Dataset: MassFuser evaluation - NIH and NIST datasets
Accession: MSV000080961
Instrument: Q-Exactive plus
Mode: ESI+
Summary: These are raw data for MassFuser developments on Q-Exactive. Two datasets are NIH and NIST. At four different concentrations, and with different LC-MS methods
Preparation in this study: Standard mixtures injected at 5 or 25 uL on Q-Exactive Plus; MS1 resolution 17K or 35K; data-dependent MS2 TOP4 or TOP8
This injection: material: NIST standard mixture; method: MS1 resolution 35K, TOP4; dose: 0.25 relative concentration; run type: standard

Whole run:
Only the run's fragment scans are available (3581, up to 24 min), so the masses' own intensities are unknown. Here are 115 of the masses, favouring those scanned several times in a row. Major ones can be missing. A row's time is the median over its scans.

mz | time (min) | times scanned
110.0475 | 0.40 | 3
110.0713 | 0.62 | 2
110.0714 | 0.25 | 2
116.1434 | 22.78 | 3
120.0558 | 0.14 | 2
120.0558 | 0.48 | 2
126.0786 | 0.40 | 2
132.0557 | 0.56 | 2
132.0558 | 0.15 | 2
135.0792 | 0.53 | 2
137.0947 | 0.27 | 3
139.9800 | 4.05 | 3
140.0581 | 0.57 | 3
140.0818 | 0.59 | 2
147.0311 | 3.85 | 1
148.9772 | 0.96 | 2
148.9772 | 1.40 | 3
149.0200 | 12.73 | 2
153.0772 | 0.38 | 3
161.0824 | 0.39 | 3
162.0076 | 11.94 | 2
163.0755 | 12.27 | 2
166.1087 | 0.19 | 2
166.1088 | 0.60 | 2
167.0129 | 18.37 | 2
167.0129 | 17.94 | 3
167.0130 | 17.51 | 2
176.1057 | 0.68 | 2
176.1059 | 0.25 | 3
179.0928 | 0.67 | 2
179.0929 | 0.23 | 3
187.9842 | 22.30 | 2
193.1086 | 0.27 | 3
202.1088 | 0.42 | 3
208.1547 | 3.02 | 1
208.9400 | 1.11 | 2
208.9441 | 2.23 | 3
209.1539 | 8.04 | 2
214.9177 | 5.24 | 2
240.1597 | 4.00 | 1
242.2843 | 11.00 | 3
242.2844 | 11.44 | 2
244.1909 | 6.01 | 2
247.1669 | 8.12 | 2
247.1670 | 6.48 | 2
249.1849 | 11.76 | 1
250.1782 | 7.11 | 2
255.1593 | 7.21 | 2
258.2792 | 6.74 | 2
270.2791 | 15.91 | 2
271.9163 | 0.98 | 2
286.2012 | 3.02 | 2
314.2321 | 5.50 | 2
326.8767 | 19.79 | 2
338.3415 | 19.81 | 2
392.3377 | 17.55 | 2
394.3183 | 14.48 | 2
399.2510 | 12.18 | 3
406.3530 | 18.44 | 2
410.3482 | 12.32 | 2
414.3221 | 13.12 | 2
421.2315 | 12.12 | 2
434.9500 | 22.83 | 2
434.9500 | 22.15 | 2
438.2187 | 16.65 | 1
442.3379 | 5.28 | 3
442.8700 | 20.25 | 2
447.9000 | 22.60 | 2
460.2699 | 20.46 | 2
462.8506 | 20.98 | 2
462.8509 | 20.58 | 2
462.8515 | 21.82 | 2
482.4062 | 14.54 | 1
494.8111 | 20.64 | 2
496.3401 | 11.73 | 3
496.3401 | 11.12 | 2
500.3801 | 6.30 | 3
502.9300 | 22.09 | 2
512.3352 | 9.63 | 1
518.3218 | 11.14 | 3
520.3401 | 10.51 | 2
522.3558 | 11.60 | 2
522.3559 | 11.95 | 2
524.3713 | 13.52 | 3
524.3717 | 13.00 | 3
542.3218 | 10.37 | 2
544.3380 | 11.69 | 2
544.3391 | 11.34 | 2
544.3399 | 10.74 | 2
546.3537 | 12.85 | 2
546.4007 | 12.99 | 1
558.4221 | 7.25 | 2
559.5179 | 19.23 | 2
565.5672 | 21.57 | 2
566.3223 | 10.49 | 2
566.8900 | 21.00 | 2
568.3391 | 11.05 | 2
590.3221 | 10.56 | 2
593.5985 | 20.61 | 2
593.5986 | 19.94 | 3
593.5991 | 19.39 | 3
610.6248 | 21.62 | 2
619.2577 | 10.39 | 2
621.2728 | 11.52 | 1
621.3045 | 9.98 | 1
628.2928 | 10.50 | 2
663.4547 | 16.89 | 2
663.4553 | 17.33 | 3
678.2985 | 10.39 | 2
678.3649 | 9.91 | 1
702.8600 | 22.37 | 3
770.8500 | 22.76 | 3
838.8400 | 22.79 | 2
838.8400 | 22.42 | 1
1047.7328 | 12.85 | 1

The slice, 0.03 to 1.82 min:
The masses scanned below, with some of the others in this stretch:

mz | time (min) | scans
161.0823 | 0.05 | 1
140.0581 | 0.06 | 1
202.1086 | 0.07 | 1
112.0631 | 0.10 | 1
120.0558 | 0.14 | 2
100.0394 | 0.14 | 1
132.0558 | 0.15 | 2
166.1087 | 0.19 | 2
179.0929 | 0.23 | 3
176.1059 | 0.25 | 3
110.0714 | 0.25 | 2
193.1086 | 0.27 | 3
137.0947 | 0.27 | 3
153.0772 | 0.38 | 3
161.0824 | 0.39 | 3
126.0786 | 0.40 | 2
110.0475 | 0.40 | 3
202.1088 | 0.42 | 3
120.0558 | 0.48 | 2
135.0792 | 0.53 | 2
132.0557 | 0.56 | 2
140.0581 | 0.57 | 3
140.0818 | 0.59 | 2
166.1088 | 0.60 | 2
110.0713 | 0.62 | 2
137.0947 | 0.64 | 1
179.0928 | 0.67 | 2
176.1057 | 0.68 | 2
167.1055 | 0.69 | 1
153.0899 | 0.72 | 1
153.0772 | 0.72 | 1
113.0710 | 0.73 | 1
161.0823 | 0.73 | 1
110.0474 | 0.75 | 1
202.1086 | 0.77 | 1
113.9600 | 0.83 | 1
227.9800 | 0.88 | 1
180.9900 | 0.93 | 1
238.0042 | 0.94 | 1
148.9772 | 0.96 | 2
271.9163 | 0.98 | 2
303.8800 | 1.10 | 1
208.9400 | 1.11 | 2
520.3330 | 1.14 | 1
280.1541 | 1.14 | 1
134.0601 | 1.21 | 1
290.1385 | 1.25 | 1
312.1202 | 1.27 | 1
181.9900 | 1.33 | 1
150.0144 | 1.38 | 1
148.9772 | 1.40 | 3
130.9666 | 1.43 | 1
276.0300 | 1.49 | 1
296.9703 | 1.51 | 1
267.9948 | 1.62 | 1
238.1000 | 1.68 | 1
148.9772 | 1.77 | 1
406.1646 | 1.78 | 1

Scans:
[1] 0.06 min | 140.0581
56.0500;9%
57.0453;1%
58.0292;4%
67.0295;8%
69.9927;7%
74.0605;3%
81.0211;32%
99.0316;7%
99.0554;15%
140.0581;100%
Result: Formula: undetermined. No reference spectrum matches.

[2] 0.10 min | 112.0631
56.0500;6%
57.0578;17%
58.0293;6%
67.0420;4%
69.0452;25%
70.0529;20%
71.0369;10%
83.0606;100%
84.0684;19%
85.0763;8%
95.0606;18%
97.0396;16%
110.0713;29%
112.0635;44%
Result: Neutral losses: CO to 84.0684, C2H2O to 70.0529. Formula: undetermined. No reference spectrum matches.

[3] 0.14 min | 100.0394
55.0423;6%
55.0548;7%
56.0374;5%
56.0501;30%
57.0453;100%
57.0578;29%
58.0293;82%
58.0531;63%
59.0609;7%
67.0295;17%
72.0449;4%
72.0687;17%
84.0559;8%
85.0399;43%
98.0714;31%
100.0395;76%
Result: Tentative composition C4H6NO2+. This spectrum alone may not be enough to confirm it.

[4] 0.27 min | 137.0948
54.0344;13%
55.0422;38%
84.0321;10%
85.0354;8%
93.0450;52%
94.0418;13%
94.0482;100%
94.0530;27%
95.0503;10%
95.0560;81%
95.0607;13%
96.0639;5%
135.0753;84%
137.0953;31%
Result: Formula: undetermined. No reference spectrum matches.

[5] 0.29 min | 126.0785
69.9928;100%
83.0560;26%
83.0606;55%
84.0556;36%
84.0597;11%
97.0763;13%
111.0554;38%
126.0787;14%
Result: Formula: undetermined. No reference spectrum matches.

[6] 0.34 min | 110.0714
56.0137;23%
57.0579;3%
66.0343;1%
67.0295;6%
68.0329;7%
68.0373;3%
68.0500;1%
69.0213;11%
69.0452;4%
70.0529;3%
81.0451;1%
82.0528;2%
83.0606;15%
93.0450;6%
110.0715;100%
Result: C5H8N3+; most likely C5H7N3 as [M+H]+. No structure assigned.
Annotated peaks:
  66.0343 C4H4N+ (CH4N2 lost)
  67.0295 C3H3N2+ (C2H5N lost)
  68.0500 C4H6N+ (CH2N2 lost)
  69.0452 C3H5N2+ (C2H3N lost)
  81.0451 C4H5N2+ (CH3N lost)
  83.0606 C4H7N2+ (HCN lost)
  93.0450 C5H5N2+ (NH3 lost)
  110.0715 precursor
Chance of each structure for C5H7N3 [M+H]+:
  3,4-diaminopyridine, N=c1cc[nH]cc1N 0.24
  3-methylpyrazin-2-amine, Cc1nccnc1N 0.04
  other 0.72

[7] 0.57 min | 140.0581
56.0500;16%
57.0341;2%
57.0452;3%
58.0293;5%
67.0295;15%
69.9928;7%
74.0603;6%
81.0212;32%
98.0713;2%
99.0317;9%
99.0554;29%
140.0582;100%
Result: Formula: undetermined. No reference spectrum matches.

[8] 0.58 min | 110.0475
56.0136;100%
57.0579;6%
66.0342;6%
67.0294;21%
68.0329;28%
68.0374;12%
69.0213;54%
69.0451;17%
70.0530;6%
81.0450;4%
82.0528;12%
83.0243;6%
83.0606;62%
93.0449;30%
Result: Neutral losses: CO to 82.0528, C2H2O to 68.0374. Formula: undetermined. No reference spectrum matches.

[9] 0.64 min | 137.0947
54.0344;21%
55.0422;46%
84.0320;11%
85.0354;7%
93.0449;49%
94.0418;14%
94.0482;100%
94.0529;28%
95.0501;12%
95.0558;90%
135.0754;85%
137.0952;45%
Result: Formula: undetermined. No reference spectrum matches.

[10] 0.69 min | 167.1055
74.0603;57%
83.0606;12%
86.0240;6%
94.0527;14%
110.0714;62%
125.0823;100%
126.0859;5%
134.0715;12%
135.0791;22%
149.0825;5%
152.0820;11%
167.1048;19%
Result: Neutral losses: CH4O to 135.0791. Formula: undetermined. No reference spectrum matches.

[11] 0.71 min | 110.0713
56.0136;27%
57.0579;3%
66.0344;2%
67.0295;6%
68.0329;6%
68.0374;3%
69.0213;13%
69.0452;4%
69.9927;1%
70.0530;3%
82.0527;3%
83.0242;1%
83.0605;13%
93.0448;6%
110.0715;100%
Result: C5H8N3+; most likely C5H7N3 as [M+H]+. No structure assigned.

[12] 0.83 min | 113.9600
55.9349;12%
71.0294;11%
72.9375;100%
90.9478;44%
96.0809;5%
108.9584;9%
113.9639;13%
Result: Reads as inorganic or metal-containing ion.

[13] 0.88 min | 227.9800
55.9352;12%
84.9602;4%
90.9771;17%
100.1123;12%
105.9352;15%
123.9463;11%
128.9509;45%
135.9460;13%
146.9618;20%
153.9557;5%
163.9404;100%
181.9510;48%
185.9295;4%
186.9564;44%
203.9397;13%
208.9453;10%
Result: Reads as inorganic or metal-containing ion.

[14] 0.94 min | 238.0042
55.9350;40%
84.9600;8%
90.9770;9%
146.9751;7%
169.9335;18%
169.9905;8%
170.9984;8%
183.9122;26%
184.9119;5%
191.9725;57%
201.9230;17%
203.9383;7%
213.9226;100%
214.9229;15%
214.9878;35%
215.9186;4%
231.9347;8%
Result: Reads as inorganic or metal-containing ion.

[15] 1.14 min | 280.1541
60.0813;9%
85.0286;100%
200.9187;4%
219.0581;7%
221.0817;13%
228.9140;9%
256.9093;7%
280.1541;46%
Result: Neutral losses: C3H9N to 221.0817. Formula candidates: C15H22NO4+, score 0.58. Under C15H22NO4+: assigned ions: 221.0817 C12H13O4+, 85.0286 C4H5O2+, 60.0813 C3H10N+. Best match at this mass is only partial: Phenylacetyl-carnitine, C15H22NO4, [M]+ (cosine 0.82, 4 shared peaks).

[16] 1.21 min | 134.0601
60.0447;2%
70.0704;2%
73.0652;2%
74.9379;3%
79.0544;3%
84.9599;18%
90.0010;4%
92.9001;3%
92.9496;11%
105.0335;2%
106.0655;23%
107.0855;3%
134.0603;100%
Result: C8H8NO+; most likely C8H7NO as [M+H]+. No structure assigned.

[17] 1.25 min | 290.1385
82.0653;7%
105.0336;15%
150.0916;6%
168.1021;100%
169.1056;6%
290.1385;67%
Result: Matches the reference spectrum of Benzoylecgonine. Formula C16H19NO4, ion [M+H]+, structure N1(C)C2CCC1C(C(=O)O)C(OC(=O)c1ccccc1)C2. (Benzenoids > Benzene and substituted derivatives).
Annotated peaks:
  82.0653 C5H8N+
  105.0336 C7H5O+ benzoyl
  150.0916 C9H12NO+
  168.1021 C9H14NO2+ (*C1CC2CCC(C1C(=O)O)N2C)
  290.1385 precursor

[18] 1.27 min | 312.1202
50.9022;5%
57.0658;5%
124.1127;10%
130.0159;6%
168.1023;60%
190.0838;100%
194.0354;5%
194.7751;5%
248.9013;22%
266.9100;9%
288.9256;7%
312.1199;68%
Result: Elutes with scan 17, and the two masses fit one molecule, C16H19NO4, as [M+H]+ there and [M+Na]+ here. Likely Benzoylecgonine, CN1C2CCC1C(C(=O)O)C(OC(=O)c1ccccc1)C2 (C16H19NO4, [M+Na]+). Class: Benzene and substituted derivatives. This scan alone may not settle the call.
Annotated peaks:
  124.1127 C8H14N+
  168.1023 C9H14NO2+ (*C1CC2CCC(C1C(=O)O)N2C)
  190.0838 C9H13NNaO2+
  312.1199 precursor
Chance of each structure for C16H19NO4 [M+Na]+:
  Benzoylecgonine, CN1C2CCC1C(C(=O)O)C(OC(=O)c1ccccc1)C2 0.81
  other 0.19

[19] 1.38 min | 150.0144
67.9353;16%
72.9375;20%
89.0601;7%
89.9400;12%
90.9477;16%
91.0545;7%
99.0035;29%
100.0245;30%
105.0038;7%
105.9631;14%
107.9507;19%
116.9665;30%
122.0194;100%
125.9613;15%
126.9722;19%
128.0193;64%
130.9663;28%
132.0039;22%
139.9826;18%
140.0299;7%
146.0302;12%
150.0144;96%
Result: Neutral losses: H2O to 132.0039, CO to 122.0194. Formula: undetermined. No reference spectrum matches.

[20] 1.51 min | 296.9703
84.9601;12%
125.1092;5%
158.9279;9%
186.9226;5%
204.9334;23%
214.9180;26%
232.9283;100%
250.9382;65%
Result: Reads as inorganic or metal-containing ion.

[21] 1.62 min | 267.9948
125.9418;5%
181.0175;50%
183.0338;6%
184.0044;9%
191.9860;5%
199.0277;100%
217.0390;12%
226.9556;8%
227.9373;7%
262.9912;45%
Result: Reads as metal adduct ion.

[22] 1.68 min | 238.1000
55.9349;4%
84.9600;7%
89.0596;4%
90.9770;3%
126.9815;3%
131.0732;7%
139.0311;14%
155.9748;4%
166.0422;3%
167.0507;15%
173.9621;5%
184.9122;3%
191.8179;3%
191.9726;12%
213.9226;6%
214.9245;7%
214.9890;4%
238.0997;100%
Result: Ion formula C13H17ClNO+; adduct and structure open. This scan alone may not settle the call.

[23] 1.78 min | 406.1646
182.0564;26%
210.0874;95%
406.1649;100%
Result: Tentative composition C19H25ClN5O3+.
Annotated peaks:
  182.0564 C7H8N3O3+
  210.0874 C9H12N3O3+
  406.1649 precursor

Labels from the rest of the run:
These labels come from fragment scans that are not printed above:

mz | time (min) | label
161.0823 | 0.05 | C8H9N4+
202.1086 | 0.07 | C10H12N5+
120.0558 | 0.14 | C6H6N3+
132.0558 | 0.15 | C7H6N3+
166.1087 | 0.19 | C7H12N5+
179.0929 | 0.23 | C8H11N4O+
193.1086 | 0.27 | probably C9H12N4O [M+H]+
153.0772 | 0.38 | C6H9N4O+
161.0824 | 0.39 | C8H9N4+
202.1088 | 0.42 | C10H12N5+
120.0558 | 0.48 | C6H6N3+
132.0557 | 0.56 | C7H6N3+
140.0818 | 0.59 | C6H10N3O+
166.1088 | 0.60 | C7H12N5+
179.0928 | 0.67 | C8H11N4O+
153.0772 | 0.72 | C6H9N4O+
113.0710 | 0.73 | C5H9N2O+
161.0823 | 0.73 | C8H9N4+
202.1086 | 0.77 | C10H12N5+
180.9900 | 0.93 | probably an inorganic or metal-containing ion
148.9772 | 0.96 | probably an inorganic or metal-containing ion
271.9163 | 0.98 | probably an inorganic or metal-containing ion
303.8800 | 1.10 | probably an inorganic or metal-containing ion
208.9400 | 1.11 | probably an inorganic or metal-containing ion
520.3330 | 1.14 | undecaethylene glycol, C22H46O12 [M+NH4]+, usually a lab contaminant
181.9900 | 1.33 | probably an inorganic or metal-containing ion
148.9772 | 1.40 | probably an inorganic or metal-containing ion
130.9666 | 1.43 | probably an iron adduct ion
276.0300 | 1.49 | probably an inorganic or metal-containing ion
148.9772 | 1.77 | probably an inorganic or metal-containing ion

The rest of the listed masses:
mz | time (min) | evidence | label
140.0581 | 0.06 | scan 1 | not assigned
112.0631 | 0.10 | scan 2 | not assigned
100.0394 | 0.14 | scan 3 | tentatively C4H6NO2+
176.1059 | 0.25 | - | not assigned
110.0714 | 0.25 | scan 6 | probably C5H7N3 [M+H]+
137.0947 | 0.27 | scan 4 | not assigned
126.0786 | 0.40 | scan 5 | not assigned
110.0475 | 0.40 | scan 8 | not assigned
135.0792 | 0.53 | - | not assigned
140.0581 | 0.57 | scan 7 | not assigned
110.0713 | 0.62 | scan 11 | probably C5H7N3 [M+H]+
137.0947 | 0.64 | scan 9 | not assigned
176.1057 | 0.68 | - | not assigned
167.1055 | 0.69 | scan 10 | not assigned
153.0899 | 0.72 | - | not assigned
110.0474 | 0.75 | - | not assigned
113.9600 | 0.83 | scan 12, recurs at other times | probably an inorganic or metal-containing ion (perhaps background, or a peak's tail)
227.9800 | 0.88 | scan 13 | probably an inorganic or metal-containing ion
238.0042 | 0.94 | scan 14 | probably an inorganic or metal-containing ion
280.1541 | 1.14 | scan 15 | not assigned
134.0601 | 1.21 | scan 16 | probably C8H7NO [M+H]+
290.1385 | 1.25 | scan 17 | putatively Benzoylecgonine, C16H19NO4 [M+H]+
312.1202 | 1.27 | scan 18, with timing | probably [M+Na]+ of the molecule that gives 290.1385 (putatively Benzoylecgonine)
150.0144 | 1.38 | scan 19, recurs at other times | not assigned (perhaps background, or a peak's tail)
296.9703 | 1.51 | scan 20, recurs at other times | probably an inorganic or metal-containing ion (perhaps background, or a peak's tail)
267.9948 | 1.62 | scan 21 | probably a metal adduct ion
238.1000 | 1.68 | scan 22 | probably C13H17ClNO+
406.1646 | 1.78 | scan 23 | tentatively C19H25ClN5O3+

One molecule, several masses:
- At 1.25 min, 2 masses probably come from one molecule, putatively Benzoylecgonine (C16H19NO4): 290.1385 [M+H]+ and 312.1202 [M+Na]+.